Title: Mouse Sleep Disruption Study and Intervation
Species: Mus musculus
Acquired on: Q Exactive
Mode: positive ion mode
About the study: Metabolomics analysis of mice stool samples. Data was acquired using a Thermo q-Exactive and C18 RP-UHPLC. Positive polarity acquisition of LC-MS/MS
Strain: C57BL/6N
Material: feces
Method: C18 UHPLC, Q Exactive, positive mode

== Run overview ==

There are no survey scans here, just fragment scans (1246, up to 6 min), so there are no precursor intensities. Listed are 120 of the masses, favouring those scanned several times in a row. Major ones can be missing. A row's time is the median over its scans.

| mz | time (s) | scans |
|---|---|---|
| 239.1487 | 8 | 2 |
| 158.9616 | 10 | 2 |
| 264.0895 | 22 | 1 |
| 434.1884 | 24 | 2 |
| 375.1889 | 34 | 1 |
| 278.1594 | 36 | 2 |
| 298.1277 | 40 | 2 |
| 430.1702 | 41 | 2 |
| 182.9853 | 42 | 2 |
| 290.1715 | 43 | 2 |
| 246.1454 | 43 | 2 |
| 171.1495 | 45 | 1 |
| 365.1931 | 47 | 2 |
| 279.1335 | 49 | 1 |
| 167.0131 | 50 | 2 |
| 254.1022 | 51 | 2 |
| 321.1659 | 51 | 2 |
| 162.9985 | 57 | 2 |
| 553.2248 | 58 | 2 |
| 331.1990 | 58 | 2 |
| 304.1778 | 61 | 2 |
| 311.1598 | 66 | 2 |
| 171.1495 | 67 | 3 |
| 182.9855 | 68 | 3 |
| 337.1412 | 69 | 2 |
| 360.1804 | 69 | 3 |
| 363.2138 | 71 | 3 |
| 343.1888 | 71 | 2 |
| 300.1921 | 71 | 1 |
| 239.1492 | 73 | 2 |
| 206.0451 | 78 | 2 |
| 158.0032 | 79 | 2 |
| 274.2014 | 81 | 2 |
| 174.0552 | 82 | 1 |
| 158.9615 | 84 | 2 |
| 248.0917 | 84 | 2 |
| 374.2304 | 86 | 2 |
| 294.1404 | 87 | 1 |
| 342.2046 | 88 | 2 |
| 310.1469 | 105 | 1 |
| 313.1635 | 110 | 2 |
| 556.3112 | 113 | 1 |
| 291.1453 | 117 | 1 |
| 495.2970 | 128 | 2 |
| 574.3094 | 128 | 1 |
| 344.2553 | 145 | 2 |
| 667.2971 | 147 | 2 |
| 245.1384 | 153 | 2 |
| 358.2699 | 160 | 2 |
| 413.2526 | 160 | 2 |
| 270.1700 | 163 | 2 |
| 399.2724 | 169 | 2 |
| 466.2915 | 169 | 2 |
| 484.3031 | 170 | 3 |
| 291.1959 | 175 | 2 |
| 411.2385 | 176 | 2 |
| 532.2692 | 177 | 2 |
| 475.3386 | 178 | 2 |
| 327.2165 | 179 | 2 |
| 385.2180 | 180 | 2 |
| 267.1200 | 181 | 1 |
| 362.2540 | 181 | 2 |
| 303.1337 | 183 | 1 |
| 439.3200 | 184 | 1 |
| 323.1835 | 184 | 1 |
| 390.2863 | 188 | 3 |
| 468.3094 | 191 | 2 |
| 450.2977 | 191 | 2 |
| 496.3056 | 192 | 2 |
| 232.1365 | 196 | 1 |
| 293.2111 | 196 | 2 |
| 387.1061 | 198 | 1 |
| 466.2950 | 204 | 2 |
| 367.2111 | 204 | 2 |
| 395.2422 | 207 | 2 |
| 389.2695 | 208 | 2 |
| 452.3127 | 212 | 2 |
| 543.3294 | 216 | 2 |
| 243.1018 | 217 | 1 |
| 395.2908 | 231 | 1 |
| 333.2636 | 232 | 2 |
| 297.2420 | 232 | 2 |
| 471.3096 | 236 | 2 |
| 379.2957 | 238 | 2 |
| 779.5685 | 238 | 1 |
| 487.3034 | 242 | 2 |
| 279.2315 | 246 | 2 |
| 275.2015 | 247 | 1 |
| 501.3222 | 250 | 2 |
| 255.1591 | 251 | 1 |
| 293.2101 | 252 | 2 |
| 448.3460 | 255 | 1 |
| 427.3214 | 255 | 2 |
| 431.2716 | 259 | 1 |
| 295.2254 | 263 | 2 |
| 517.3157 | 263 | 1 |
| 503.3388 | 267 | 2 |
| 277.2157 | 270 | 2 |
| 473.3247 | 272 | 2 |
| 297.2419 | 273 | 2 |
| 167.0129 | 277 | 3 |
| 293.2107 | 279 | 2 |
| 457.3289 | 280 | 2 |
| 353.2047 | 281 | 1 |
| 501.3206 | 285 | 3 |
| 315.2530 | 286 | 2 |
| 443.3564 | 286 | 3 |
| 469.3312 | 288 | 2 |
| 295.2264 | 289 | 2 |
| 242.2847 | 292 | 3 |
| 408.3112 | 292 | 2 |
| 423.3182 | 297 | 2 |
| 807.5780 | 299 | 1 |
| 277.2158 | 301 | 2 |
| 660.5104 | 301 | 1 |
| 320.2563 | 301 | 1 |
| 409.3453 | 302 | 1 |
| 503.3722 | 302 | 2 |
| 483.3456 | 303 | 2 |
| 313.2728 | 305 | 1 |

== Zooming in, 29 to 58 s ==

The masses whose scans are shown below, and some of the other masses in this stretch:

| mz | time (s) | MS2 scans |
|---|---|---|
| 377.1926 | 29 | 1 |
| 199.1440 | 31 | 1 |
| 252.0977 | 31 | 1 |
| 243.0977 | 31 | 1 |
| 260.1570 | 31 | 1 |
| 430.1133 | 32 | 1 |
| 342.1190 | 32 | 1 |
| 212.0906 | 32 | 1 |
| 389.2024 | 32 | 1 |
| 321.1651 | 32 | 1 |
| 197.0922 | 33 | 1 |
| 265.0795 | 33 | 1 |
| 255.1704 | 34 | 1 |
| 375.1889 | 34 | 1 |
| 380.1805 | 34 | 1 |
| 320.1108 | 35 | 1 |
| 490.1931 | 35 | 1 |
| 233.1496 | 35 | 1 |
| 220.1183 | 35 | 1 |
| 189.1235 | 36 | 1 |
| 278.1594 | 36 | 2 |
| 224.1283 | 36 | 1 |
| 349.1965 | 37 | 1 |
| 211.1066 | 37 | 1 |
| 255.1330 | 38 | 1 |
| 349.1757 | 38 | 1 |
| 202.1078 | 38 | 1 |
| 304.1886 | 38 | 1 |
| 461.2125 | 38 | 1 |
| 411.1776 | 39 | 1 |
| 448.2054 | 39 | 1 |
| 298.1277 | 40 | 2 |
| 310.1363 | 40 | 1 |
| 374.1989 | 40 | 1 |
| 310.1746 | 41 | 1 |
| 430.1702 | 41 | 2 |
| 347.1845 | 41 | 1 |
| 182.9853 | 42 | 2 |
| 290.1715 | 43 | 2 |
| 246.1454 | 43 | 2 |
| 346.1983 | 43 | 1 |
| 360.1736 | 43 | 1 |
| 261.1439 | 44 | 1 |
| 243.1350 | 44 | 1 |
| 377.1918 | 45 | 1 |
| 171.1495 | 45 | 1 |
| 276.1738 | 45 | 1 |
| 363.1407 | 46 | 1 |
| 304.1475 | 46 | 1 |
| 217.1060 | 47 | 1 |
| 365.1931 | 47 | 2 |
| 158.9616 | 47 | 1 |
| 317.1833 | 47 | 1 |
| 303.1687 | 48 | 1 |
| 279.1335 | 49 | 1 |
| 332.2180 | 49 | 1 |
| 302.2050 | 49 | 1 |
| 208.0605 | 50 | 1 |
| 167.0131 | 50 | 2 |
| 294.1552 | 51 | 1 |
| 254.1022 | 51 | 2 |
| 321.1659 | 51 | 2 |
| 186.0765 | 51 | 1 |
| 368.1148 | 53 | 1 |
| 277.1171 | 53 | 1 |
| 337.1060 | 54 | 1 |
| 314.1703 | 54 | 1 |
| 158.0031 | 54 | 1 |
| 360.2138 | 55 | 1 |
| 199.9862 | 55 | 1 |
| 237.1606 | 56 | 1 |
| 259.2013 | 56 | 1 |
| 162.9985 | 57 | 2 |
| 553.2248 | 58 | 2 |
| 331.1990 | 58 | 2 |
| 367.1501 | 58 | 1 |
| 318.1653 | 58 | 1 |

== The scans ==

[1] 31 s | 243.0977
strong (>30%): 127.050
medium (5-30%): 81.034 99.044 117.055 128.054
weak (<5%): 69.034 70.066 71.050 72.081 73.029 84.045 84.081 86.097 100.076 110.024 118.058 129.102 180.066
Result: [M+H]+, C10H14N2O5, Cc1cn(C2CC(O)C(CO)O2)c(=O)[nH]c1=O, Thymidine [level 2]. Compound class: Nucleosides, nucleotides, and analogues / Pyrimidine nucleosides.
Assigned peaks:
127.050 C5H7N2O2+ from *n1cc(C)c(=O)[nH]c1=O
117.055 C5H9O3+ from *C1CC(O)C(CO)O1
110.024 C5H4NO2+ (C5H11NO3 lost)
99.044 C5H7O2+ (C5H8N2O3 lost)
84.045 C4H6NO+ (C6H9NO4 lost)
81.034 C5H5O+ (C5H10N2O4 lost)
73.029 C3H5O2+ (C7H10N2O3 lost)
71.050 C4H7O+ (C6H8N2O4 lost)
69.034 C4H5O+ (C6H10N2O4 lost)

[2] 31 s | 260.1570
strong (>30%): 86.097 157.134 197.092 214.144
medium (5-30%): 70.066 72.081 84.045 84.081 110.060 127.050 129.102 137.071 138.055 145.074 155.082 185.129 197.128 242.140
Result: Small ions: 86.097 C5H12N+, 72.081 C4H10N+.

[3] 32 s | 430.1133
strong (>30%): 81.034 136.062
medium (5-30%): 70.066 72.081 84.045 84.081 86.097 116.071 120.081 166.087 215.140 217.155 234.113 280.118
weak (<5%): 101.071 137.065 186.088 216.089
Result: Ion formula probably C15H21N5O8P+.
Assigned peaks:
136.062 C5H6N5+
120.081 C8H10N+
116.071 C5H10NO2+
101.071 C4H9N2O+
86.097 C5H12N+
84.081 C5H10N+
84.045 C4H6NO+
81.034 C5H5O+
72.081 C4H10N+
70.066 C4H8N+

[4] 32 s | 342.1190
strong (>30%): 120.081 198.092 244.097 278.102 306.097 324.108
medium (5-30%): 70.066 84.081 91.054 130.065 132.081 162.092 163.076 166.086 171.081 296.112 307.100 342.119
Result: Likely formula C15H19NO8 ([M+H]+, ion C15H20NO8+). Class: Carboxylic acids and derivatives.
Assigned peaks:
342.119 precursor
324.108 C15H18NO7+ (H2O lost)
306.097 C15H16NO6+ (2 H2O lost)
296.112 C14H18NO6+ (CH2O2 lost)
278.102 C14H16NO5+ (CH2O2 + H2O lost)
244.097 C14H14NO3+
198.092 C13H12NO+
171.081 C12H11O+ (C3H9NO7 lost)
166.086 C9H12NO2+ (C6H8O6 lost)
163.076 C10H11O2+ (C5H9NO6 lost)
162.092 C10H12NO+ (C5H8O7 lost)
132.081 C9H10N+
130.065 C9H8N+
120.081 C8H10N+
91.054 C7H7+
84.081 C5H10N+
70.066 C4H8N+
Ranked candidates for C15H19NO8 [M+H]+:
0.13 O=C(O)C(Cc1ccccc1)NCC(=O)C(O)C(O)C(O)C(=O)O
0.11 O=C(O)C(Cc1ccccc1)NC(=O)C1OC(O)C(O)C(O)C1O (in silico)
0.76 none of these

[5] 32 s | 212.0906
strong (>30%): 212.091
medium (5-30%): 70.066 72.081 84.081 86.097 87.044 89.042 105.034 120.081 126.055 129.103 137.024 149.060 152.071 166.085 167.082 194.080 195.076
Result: Ion formula C10H14NO4+; adduct and structure open. A better scan would help confirm this.
Assigned peaks:
212.091 precursor
194.080 C10H12NO3+ (H2O lost)
152.071 C8H10NO2+ (C2H4O2 lost)
149.060 C9H9O2+ (CH5NO2 lost)
137.024 C7H5O3+ (C3H9NO lost)
126.055 C6H8NO2+ (C4H6O2 lost)
120.081 C8H10N+ (C2H4O4 lost)
105.034 C7H5O+ (C3H9NO3 lost)
87.044 C4H7O2+ (C6H7NO2 lost)
84.081 C5H10N+ (C5H4O4 lost)
72.081 C4H10N+ (C6H4O4 lost)
70.066 C4H8N+ (C6H6O4 lost)

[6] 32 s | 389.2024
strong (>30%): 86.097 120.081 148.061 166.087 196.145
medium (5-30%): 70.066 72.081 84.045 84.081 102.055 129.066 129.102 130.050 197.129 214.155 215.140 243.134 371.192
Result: Tentatively Leu-Glu-Gln, CC(C)CC(N)C(=O)NC(CCC(=O)O)C(=O)NC(CCC(N)=O)C(=O)O or a related isomer (C16H28N4O7, [M+H]+). Class: Polypeptides.
Assigned peaks:
371.192 C16H27N4O6+ (H2O lost)
243.134 C11H19N2O4+ (C5H10N2O3 lost)
215.140 C10H19N2O3+ (C6H10N2O4 lost)
214.155 C10H20N3O2+ (C6H9NO5 lost)
197.129 C10H17N2O2+ (C6H12N2O5 lost)
196.145 C10H18N3O+ (C6H11NO6 lost)
166.087 C9H12NO2+
148.061 C5H10NO4+
130.050 C5H8NO3+
129.102 C6H13N2O+
129.066 C5H9N2O2+
120.081 C8H10N+
102.055 C4H8NO2+
86.097 C5H12N+
84.081 C5H10N+
84.045 C4H6NO+
72.081 C4H10N+
70.066 C4H8N+

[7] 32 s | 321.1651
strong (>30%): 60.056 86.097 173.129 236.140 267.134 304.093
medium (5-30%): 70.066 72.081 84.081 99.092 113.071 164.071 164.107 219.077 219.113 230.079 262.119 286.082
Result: Likely formula C13H24N2O7 ([M+H]+, ion C13H25N2O7+). A better scan would help confirm this.
Assigned peaks:
267.134 C13H19N2O4+ (3 H2O lost)
230.079 C10H14O6+•
219.113 C12H15N2O2+
219.077 C11H11N2O3+
173.129 C8H17N2O2+ (C5H8O5 lost)
164.107 C10H14NO+
164.071 C9H10NO2+
113.071 C5H9N2O+
99.092 C5H11N2+
86.097 C5H12N+
84.081 C5H10N+
72.081 C4H10N+
70.066 C4H8N+

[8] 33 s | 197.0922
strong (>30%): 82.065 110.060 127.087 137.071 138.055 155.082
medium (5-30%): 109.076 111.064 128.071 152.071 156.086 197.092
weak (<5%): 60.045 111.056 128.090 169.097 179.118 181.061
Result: Ion formula C9H13N2O3+; adduct and structure open.
Assigned peaks:
197.092 precursor
169.097 C8H13N2O2+ (CO lost)
155.082 C7H11N2O2+ (C2H2O lost)
152.071 C8H10NO2+ (CH3NO lost)
138.055 C7H8NO2+ (C2H5NO lost)
137.071 C7H9N2O+ (C2H4O2 lost)
128.071 C6H10NO2+ (C3H3NO lost)
127.087 C6H11N2O+ (C3H2O2 lost)
111.056 C5H7N2O+ (C4H6O2 lost)
110.060 C6H8NO+ (C3H5NO2 lost)
109.076 C6H9N2+ (C3H4O3 lost)
82.065 C5H8N+ (C4H5NO3 lost)
60.045 C2H6NO+ (C7H7NO2 lost)

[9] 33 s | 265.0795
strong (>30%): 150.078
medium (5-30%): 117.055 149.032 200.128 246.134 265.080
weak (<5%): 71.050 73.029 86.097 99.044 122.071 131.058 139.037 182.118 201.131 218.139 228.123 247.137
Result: Appears at about the same time as scan 1, and together they fit one molecule, C10H14N2O5, as [M+H]+ there and [M+Na]+ here. [M+Na]+ of C10H14N2O5, probably Thymidine, Cc1cn(C2CC(O)C(CO)O2)c(=O)[nH]c1=O. Class: Pyrimidine nucleosides.
Assigned peaks:
265.080 precursor
149.032 C5H6N2NaO2+ (C5H8O3 lost)
117.055 C5H9O3+ from *C1CC(O)C(CO)O1
Ranked candidates for C10H14N2O5 [M+Na]+:
0.71 Thymidine, Cc1cn(C2CC(O)C(CO)O2)c(=O)[nH]c1=O
0.04 CC=C1C(=O)NC(=O)N1C1CC(O)C(CO)O1
0.04 CC(=O)C1=NC(=O)N(C2CC(O)C(CO)O2)C1
0.21 none of these

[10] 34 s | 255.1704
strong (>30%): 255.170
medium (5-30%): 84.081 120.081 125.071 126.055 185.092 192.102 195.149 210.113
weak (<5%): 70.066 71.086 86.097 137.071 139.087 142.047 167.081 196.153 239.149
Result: Ion formula probably C13H23N2O3+. Another ion of the same compound would help confirm this.
Assigned peaks:
255.170 precursor
210.113 C11H16NO3+ (C2H7N lost)
195.149 C11H19N2O+ (C2H4O2 lost)
192.102 C11H14NO2+
185.092 C8H13N2O3+ (C5H10 lost)
167.081 C8H11N2O2+ (C5H12O lost)
139.087 C7H11N2O+ (C6H12O2 lost)
137.071 C7H9N2O+ (C6H14O2 lost)
126.055 C6H8NO2+ (C7H15NO lost)
125.071 C6H9N2O+ (C7H14O2 lost)
120.081 C8H10N+ (C5H13NO3 lost)
86.097 C5H12N+ (C8H11NO3 lost)
84.081 C5H10N+ (C8H13NO3 lost)
71.086 C5H11+ (C8H12N2O3 lost)
70.066 C4H8N+ (C9H15NO3 lost)

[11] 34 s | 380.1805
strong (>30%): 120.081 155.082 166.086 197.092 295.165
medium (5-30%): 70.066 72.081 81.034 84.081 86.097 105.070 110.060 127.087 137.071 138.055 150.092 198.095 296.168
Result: Likely formula C18H25N3O6 ([M+H]+, ion C18H26N3O6+).
Assigned peaks:
295.165 C15H23N2O4+ (C3H3NO2 lost)
197.092 C9H13N2O3+ (C9H13NO3 lost)
166.086 C9H12NO2+
155.082 C7H11N2O2+
150.092 C9H12NO+
138.055 C7H8NO2+
137.071 C7H9N2O+
127.087 C6H11N2O+
120.081 C8H10N+
110.060 C6H8NO+
105.070 C8H9+
86.097 C5H12N+
84.081 C5H10N+
81.034 C5H5O+
72.081 C4H10N+
70.066 C4H8N+

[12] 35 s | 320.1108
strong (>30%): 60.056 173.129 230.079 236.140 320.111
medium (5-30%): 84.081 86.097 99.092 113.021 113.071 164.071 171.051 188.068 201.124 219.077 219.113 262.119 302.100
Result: Ion formula probably C14H19NNaO6+.
Assigned peaks:
320.111 precursor
302.100 C14H17NNaO5+ (H2O lost)
262.119 C13H19NaO4+•
230.079 C11H13NNaO3+ (C3H6O3 lost)
201.124 C12H18NaO+ (C2HNO5 lost)
188.068 C9H11NNaO2+ (C5H8O4 lost)
164.071 C9H10NO2+ (C5H9NaO4 lost)
113.021 C3H6NaO3+
86.097 C5H12N+
84.081 C5H10N+

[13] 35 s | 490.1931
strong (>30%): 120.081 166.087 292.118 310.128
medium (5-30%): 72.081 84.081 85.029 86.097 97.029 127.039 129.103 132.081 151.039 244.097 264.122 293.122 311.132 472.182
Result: Likely formula C21H31NO12 ([M+H]+, ion C21H32NO12+).
Assigned peaks:
472.182 C21H30NO11+ (H2O lost)
310.128 C15H20NO6+ (C6H12O6 lost)
292.118 C15H18NO5+ (C6H14O7 lost)
264.122 C14H18NO4+
244.097 C14H14NO3+
166.087 C9H12NO2+
151.039 C8H7O3+
132.081 C9H10N+
127.039 C6H7O3+
120.081 C8H10N+
97.029 C5H5O2+
86.097 C5H12N+
85.029 C4H5O2+
84.081 C5H10N+
72.081 C4H10N+
Ranked candidates for C21H31NO12 [M+H]+:
0.19 O=C(O)C(Cc1ccccc1)NCC1(O)OCC(O)C(OC2OC(CO)C(O)C(O)C2O)C1O
0.05 O=C(O)C(Cc1ccccc1)NCC1(O)OC(CO)C(OC2OC(CO)C(O)C(O)C2O)C1O (in silico)
0.76 none of these

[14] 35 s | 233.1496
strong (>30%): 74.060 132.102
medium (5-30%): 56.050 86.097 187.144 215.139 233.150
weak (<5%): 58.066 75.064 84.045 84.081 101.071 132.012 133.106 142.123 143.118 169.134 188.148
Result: Likely formula C10H20N2O4 ([M+H]+, ion C10H21N2O4+). Class: Carboxylic acids and derivatives.
Assigned peaks:
233.150 precursor
215.139 C10H19N2O3+ (H2O lost)
187.144 C9H19N2O2+ (CH2O2 lost)
132.102 C6H14NO2+ (C4H7NO2 lost)
101.071 C4H9N2O+ (C6H12O3 lost)
86.097 C5H12N+ (C5H9NO4 lost)
74.060 C3H8NO+ (C7H13NO3 lost)
56.050 C3H6N+ (C7H15NO4 lost)

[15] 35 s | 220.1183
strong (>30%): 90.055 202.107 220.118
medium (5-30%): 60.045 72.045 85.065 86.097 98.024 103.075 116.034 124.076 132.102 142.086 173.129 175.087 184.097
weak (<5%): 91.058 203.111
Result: Formula C9H17NO5, ion [M+H]+. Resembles pantothenic acid (CC(C)(CO)C(O)C(=O)NCCC(=O)O) but not peak for peak; possibly an isomer.
Assigned peaks:
220.118 precursor
202.107 C9H16NO4+ (H2O lost)
184.097 C9H14NO3+ (2 H2O lost)
142.086 C7H12NO2+ (C2H6O3 lost)
124.076 C7H10NO+
116.034 C4H6NO3+ (C5H12O2 lost)
103.075 C5H11O2+ (C4H7NO3 lost)
98.024 C4H4NO2+
90.055 C3H8NO2+ (C6H10O3 lost)
86.097 C5H12N+ (C4H6O5 lost)
85.065 C5H9O+ (C4H9NO4 lost)
72.045 C3H6NO+ (C6H12O4 lost)

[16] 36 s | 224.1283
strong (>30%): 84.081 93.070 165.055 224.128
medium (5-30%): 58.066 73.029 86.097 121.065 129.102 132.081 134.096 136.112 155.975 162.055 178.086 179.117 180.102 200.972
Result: Ion formula probably C12H18NO3+.
Assigned peaks:
224.128 precursor
180.102 C10H14NO2+ (C2H4O lost)
178.086 C10H12NO2+ (C2H6O lost)
165.055 C9H9O3+ (C3H9N lost)
162.055 C9H8NO2+
136.112 C9H14N+ (C3H4O3 lost)
134.096 C9H12N+ (C3H6O3 lost)
132.081 C9H10N+ (C3H8O3 lost)
121.065 C8H9O+ (C4H9NO2 lost)
93.070 C7H9+ (C5H9NO3 lost)
86.097 C5H12N+ (C7H6O3 lost)
84.081 C5H10N+ (C7H8O3 lost)
73.029 C3H5O2+ (C9H13NO lost)
58.066 C3H8N+ (C9H10O3 lost)

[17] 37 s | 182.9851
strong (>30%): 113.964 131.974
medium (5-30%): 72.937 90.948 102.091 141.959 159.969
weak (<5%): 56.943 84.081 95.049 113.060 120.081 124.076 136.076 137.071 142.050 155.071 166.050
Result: Likely inorganic or metal-containing ion.

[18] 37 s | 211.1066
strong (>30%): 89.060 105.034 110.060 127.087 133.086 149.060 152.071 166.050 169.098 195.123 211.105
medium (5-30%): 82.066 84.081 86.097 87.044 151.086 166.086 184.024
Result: Ion formula probably C8H16N2NaO3+.
Assigned peaks:
211.105 precursor
169.098 C8H13N2O2+
152.071 C8H10NO2+
151.086 C8H11N2O+
133.086 C6H13O3+ (C2H3N2Na lost)
127.087 C6H11N2O+ (C2H5NaO2 lost)
110.060 C6H8NO+
105.034 C7H5O+
89.060 C4H9O2+ (C4H7N2NaO lost)
87.044 C4H7O2+ (C4H9N2NaO lost)
86.097 C5H12N+ (C3H4NNaO3 lost)
84.081 C5H10N+ (C3H6NNaO3 lost)
82.066 C5H8N+ (C3H8NNaO3 lost)

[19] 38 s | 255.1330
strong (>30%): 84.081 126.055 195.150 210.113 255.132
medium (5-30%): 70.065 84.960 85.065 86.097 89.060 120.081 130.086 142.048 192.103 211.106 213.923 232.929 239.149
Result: Comes out with scan 14, and the two masses fit one molecule, C10H20N2O4, as [M+H]+ there and [M+Na]+ here. That would make the ion C10H20N2NaO4+.
Assigned peaks:
255.132 precursor
211.106 C8H16N2NaO3+ (C2H4O lost)
142.048 C4H9NNaO3+ (C6H11NO lost)
130.086 C6H12NO2+ (C4H8NNaO2 lost)
126.055 C6H8NO2+
120.081 C8H10N+
89.060 C4H9O2+ (C6H11N2NaO2 lost)
86.097 C5H12N+ (C5H8NNaO4 lost)
85.065 C5H9O+ (C5H11N2NaO3 lost)
84.081 C5H10N+ (C5H10NNaO4 lost)
70.065 C4H8N+ (C6H12NNaO4 lost)

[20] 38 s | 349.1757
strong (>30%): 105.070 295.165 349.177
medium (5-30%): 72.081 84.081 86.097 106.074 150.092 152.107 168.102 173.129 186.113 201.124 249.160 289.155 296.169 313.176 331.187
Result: Candidate ion formulas, none certain: C18H25N2O5+, score 0.28. Precursor loses C2H4O2 to 289.155. Small ions: 105.070 C8H9+, 86.097 C5H12N+, 84.081 C5H10N+, 72.081 C4H10N+.

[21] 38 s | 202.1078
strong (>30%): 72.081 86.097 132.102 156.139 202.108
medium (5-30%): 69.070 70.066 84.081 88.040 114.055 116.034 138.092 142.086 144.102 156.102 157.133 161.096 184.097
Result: Likely formula C9H15NO4 ([M+H]+, ion C9H16NO4+).
Assigned peaks:
202.108 precursor
184.097 C9H14NO3+ (H2O lost)
156.102 C8H14NO2+ (CH2O2 lost)
144.102 C7H14NO2+ (C2H2O2 lost)
142.086 C7H12NO2+ (C2H4O2 lost)
138.092 C8H12NO+ (CH2O2 + H2O lost)
132.102 C6H14NO2+ (C3H2O2 lost)
116.034 C4H6NO3+ (C5H10O lost)
114.055 C5H8NO2+ (C4H8O2 lost)
88.040 C3H6NO2+ (C6H10O2 lost)
86.097 C5H12N+ (C4H4O4 lost)
84.081 C5H10N+ (C4H6O4 lost)
72.081 C4H10N+ (C5H6O4 lost)
70.066 C4H8N+ (C5H8O4 lost)
69.070 C5H9+ (C4H7NO4 lost)

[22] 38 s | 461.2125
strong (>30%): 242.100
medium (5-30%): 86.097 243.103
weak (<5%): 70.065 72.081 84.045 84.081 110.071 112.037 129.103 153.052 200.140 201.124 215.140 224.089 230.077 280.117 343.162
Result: Elutes with scan 15, and together they fit one molecule, C9H17NO5, as [M+H]+ there and [2M+Na]+ here. That would make the ion C18H34N2NaO10+.
Assigned peaks:
242.100 C9H17NNaO5+
112.037 C3H7NNaO2+
86.097 C5H12N+
72.081 C4H10N+

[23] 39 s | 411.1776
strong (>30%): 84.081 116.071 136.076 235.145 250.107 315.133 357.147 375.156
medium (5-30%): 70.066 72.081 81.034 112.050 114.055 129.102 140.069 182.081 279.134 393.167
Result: Likely formula C19H26N2O8 ([M+H]+, ion C19H27N2O8+).
Assigned peaks:
393.167 C19H25N2O7+ (H2O lost)
375.156 C19H23N2O6+ (2 H2O lost)
357.147 C19H21N2O5+ (3 H2O lost)
315.133 C17H19N2O4+
279.134 C14H19N2O4+ (C5H8O4 lost)
250.107 C13H16NO4+ (C6H11NO4 lost)
235.145 C13H19N2O2+ (C6H8O6 lost)
182.081 C9H12NO3+
136.076 C8H10NO+
129.102 C6H13N2O+
116.071 C5H10NO2+
114.055 C5H8NO2+
84.081 C5H10N+
81.034 C5H5O+
72.081 C4H10N+
70.066 C4H8N+
Ranked candidates for C19H26N2O8 [M+H]+:
0.17 O=C(O)C1CCCN1C(=O)C(Cc1ccc(O)cc1)NCC1(O)OCC(O)C1O (in silico)
0.83 none of these

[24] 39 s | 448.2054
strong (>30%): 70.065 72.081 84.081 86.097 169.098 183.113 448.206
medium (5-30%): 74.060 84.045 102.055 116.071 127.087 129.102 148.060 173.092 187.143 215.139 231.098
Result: Small ions: 116.071 C5H10NO2+, 102.055 C4H8NO2+, 86.097 C5H12N+, 84.081 C5H10N+, 84.045 C4H6NO+, 74.060 C3H8NO+, 72.081 C4H10N+, 70.065 C4H8N+.

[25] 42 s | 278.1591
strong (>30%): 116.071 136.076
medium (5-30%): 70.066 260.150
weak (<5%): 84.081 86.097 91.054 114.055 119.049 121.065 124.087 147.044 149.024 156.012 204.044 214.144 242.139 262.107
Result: Likely formula C12H23NO6 ([M+H]+, ion C12H24NO6+).
Assigned peaks:
260.150 C12H22NO5+ (H2O lost)
214.144 C11H20NO3+ (CH2O2 + H2O lost)
149.024 C8H5O3+
136.076 C8H10NO+
119.049 C8H7O+
116.071 C5H10NO2+ (C7H14O4 lost)
70.066 C4H8N+

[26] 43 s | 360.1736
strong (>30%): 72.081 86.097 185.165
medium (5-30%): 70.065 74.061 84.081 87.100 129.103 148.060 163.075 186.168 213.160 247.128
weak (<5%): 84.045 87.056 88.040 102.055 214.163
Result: Ion formula probably C15H26N3O7+.
Assigned peaks:
247.128 C10H19N2O5+ (C5H7NO2 lost)
213.160 C11H21N2O2+ (C4H5NO5 lost)
185.165 C10H21N2O+ (C5H5NO6 lost)
163.075 C10H11O2+ (C5H15N3O5 lost)
148.060 C5H10NO4+
129.103 C6H13N2O+
102.055 C4H8NO2+
88.040 C3H6NO2+
86.097 C5H12N+
84.081 C5H10N+
84.045 C4H6NO+
74.061 C3H8NO+
72.081 C4H10N+
70.065 C4H8N+

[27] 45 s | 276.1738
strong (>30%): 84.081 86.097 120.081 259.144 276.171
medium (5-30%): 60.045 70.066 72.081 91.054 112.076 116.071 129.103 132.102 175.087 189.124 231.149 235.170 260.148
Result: Ion formula probably C15H22N3O2+.
Assigned peaks:
276.171 precursor
259.144 C15H19N2O2+ (NH3 lost)
231.149 C14H19N2O+ (CH3NO lost)
175.087 C10H11N2O+ (C5H11NO lost)
132.102 C6H14NO2+ (C9H8N2 lost)
129.103 C6H13N2O+ (C9H9NO lost)
120.081 C8H10N+ (C7H12N2O2 lost)
116.071 C5H10NO2+ (C10H12N2 lost)
112.076 C6H10NO+ (C9H12N2O lost)
91.054 C7H7+ (C8H15N3O2 lost)
86.097 C5H12N+ (C10H10N2O2 lost)
84.081 C5H10N+ (C10H12N2O2 lost)
72.081 C4H10N+
70.066 C4H8N+
60.045 C2H6NO+

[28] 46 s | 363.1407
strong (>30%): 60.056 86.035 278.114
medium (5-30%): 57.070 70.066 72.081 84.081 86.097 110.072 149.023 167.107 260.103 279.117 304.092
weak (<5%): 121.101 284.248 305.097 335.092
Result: Small ions: 86.097 C5H12N+, 84.081 C5H10N+, 72.081 C4H10N+, 70.066 C4H8N+, 57.070 C4H9+.

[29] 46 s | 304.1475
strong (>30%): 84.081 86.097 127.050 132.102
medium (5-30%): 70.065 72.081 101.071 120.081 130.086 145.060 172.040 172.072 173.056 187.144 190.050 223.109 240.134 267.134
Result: Small ions: 120.081 C8H10N+, 101.071 C4H9N2O+, 86.097 C5H12N+, 84.081 C5H10N+, 72.081 C4H10N+, 70.065 C4H8N+.

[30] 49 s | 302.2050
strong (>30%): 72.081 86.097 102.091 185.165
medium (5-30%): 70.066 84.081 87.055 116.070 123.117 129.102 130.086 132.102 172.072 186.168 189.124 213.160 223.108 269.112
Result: Small ions: 87.055 C3H7N2O+, 86.097 C5H12N+, 84.081 C5H10N+, 72.081 C4H10N+, 70.066 C4H8N+.

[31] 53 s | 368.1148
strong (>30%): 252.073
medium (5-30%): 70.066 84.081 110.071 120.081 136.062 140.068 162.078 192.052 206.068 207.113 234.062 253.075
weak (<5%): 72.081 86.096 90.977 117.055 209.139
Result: Small ions: 120.081 C8H10N+, 84.081 C5H10N+, 70.066 C4H8N+.

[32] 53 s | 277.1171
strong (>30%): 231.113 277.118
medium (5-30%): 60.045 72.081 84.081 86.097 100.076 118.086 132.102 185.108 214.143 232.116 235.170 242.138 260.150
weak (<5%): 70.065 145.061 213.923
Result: Likely formula C14H16N2O4 ([M+H]+, ion C14H17N2O4+).
Assigned peaks:
277.118 precursor
231.113 C13H15N2O2+ (CH2O2 lost)
185.108 C12H13N2+ (C2H4O4 lost)
145.061 C5H9N2O3+ (C9H8O lost)
118.086 C5H12NO2+ (C9H5NO2 lost)
100.076 C5H10NO+ (C9H7NO3 lost)
86.097 C5H12N+ (C9H5NO4 lost)
84.081 C5H10N+ (C9H7NO4 lost)
72.081 C4H10N+
70.065 C4H8N+
60.045 C2H6NO+

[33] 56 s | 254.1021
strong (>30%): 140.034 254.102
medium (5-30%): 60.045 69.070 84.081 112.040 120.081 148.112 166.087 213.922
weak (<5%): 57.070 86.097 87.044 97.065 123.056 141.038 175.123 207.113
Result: Likely formula C12H15NO5 ([M+H]+, ion C12H16NO5+).
Assigned peaks:
254.102 precursor
166.087 C9H12NO2+ (C3H4O3 lost)
148.112 C10H14N+ (C2H2O5 lost)
140.034 C6H6NO3+ (C6H10O2 lost)
120.081 C8H10N+ (C4H6O5 lost)
112.040 C5H6NO2+ (C7H10O3 lost)
97.065 C6H9O+ (C6H7NO4 lost)
84.081 C5H10N+ (C7H6O5 lost)
69.070 C5H9+ (C7H7NO5 lost)
60.045 C2H6NO+ (C10H10O4 lost)

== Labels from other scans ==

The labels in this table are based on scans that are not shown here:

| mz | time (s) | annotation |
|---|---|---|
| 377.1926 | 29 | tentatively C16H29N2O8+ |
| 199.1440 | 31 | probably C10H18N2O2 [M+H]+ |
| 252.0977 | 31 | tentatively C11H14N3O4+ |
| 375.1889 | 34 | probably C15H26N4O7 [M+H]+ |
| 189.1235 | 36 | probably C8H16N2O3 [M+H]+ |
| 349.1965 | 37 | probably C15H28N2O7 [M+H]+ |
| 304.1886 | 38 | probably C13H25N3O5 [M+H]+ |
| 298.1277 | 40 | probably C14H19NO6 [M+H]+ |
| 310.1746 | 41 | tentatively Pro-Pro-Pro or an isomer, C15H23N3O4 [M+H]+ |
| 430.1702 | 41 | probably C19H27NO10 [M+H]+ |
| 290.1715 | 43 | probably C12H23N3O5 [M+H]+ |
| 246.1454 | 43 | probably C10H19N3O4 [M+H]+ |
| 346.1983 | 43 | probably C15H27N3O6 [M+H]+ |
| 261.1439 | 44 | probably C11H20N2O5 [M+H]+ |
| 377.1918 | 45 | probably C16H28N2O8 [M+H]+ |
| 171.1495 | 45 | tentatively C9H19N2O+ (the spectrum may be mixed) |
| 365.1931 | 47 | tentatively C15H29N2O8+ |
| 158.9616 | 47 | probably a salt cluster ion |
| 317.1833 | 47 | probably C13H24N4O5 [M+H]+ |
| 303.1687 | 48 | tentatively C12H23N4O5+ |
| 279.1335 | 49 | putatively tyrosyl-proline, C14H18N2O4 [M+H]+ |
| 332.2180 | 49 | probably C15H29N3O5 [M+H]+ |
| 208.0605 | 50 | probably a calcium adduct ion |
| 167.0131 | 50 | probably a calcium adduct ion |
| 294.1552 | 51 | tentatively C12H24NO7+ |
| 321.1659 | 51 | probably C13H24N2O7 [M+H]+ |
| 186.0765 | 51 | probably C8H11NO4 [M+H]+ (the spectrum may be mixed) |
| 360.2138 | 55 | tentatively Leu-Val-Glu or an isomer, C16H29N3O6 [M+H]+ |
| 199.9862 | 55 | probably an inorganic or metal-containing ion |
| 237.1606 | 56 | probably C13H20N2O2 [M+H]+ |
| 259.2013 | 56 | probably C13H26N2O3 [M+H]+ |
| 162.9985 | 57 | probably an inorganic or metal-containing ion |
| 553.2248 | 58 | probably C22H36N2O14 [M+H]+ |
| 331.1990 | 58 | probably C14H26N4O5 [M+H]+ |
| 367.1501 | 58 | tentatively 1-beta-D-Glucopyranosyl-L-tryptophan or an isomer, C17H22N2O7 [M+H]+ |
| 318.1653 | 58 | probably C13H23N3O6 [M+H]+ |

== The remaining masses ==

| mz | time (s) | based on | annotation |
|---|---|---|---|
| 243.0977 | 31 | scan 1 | putatively Thymidine, C10H14N2O5 [M+H]+ |
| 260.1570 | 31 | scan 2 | unassigned |
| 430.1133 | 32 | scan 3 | tentatively C15H21N5O8P+ |
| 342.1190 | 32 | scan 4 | probably C15H19NO8 [M+H]+ |
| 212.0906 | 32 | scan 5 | probably C10H14NO4+ |
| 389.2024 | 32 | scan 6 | tentatively Leu-Glu-Gln or an isomer, C16H28N4O7 [M+H]+ |
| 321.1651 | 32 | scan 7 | probably C13H24N2O7 [M+H]+ |
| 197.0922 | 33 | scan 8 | C9H13N2O3+ |
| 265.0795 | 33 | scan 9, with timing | probably [M+Na]+ of the molecule that gives 243.0977 (putatively Thymidine) |
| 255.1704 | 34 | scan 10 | tentatively C13H23N2O3+ |
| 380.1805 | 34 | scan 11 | probably C18H25N3O6 [M+H]+ |
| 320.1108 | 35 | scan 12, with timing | probably [M+Na]+ of the molecule that gives 298.1277 (C14H19NO6) |
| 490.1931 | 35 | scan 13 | probably C21H31NO12 [M+H]+ |
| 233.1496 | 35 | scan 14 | probably C10H20N2O4 [M+H]+ |
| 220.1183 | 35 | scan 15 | tentatively pantothenic acid or an isomer, C9H17NO5 [M+H]+ |
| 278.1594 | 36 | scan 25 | probably C12H23NO6 [M+H]+ |
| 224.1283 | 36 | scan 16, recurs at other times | tentatively C12H18NO3+ (perhaps background, or a peak's tail) |
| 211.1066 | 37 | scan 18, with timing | probably [M+Na]+ of the molecule that gives 189.1235 (C8H16N2O3) |
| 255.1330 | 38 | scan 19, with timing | probably [M+Na]+ of the molecule that gives 233.1496 (C10H20N2O4) |
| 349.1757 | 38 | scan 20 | unassigned |
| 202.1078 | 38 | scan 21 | probably C9H15NO4 [M+H]+ |
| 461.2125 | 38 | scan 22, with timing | probably [2M+Na]+ of the molecule that gives 220.1183 (tentatively pantothenic acid or an isomer) |
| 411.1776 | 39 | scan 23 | probably C19H26N2O8 [M+H]+ |
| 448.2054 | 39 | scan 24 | unassigned |
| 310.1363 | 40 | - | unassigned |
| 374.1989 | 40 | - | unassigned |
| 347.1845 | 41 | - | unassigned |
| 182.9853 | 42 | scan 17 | probably an inorganic or metal-containing ion |
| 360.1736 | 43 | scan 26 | tentatively C15H26N3O7+ |
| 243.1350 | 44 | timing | probably [M+H-H2O]+ of the molecule that gives 261.1439 (C11H20N2O5) |
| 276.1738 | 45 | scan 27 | tentatively C15H22N3O2+ |
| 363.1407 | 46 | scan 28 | unassigned |
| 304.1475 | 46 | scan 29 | unassigned |
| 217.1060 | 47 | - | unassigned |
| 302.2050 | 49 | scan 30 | unassigned |
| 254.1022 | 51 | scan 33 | probably C12H15NO5 [M+H]+ |
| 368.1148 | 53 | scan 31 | unassigned |
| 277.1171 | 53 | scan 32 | probably C14H16N2O4 [M+H]+ |
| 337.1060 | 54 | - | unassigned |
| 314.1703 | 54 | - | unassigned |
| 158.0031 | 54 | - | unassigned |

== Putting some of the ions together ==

- At 31 s, 2 masses probably come from one molecule, putatively Thymidine (C10H14N2O5): 243.0977 [M+H]+ and 265.0795 [M+Na]+.
- At 35 s, 2 masses probably come from one molecule, C10H20N2O4: 233.1496 [M+H]+ and 255.1330 [M+Na]+.
- At 35 s, 2 masses probably come from one molecule, tentatively pantothenic acid or an isomer (C9H17NO5): 220.1183 [M+H]+ and 461.2125 [2M+Na]+.
- At 36 s, 2 masses probably come from one molecule, C8H16N2O3: 189.1235 [M+H]+ and 211.1066 [M+Na]+.
- At 40 s, 2 masses probably come from one molecule, C14H19NO6: 298.1277 [M+H]+ and 320.1108 [M+Na]+.
- At 44 s, 2 masses probably come from one molecule, C11H20N2O5: 261.1439 [M+H]+ and 243.1350 [M+H-H2O]+.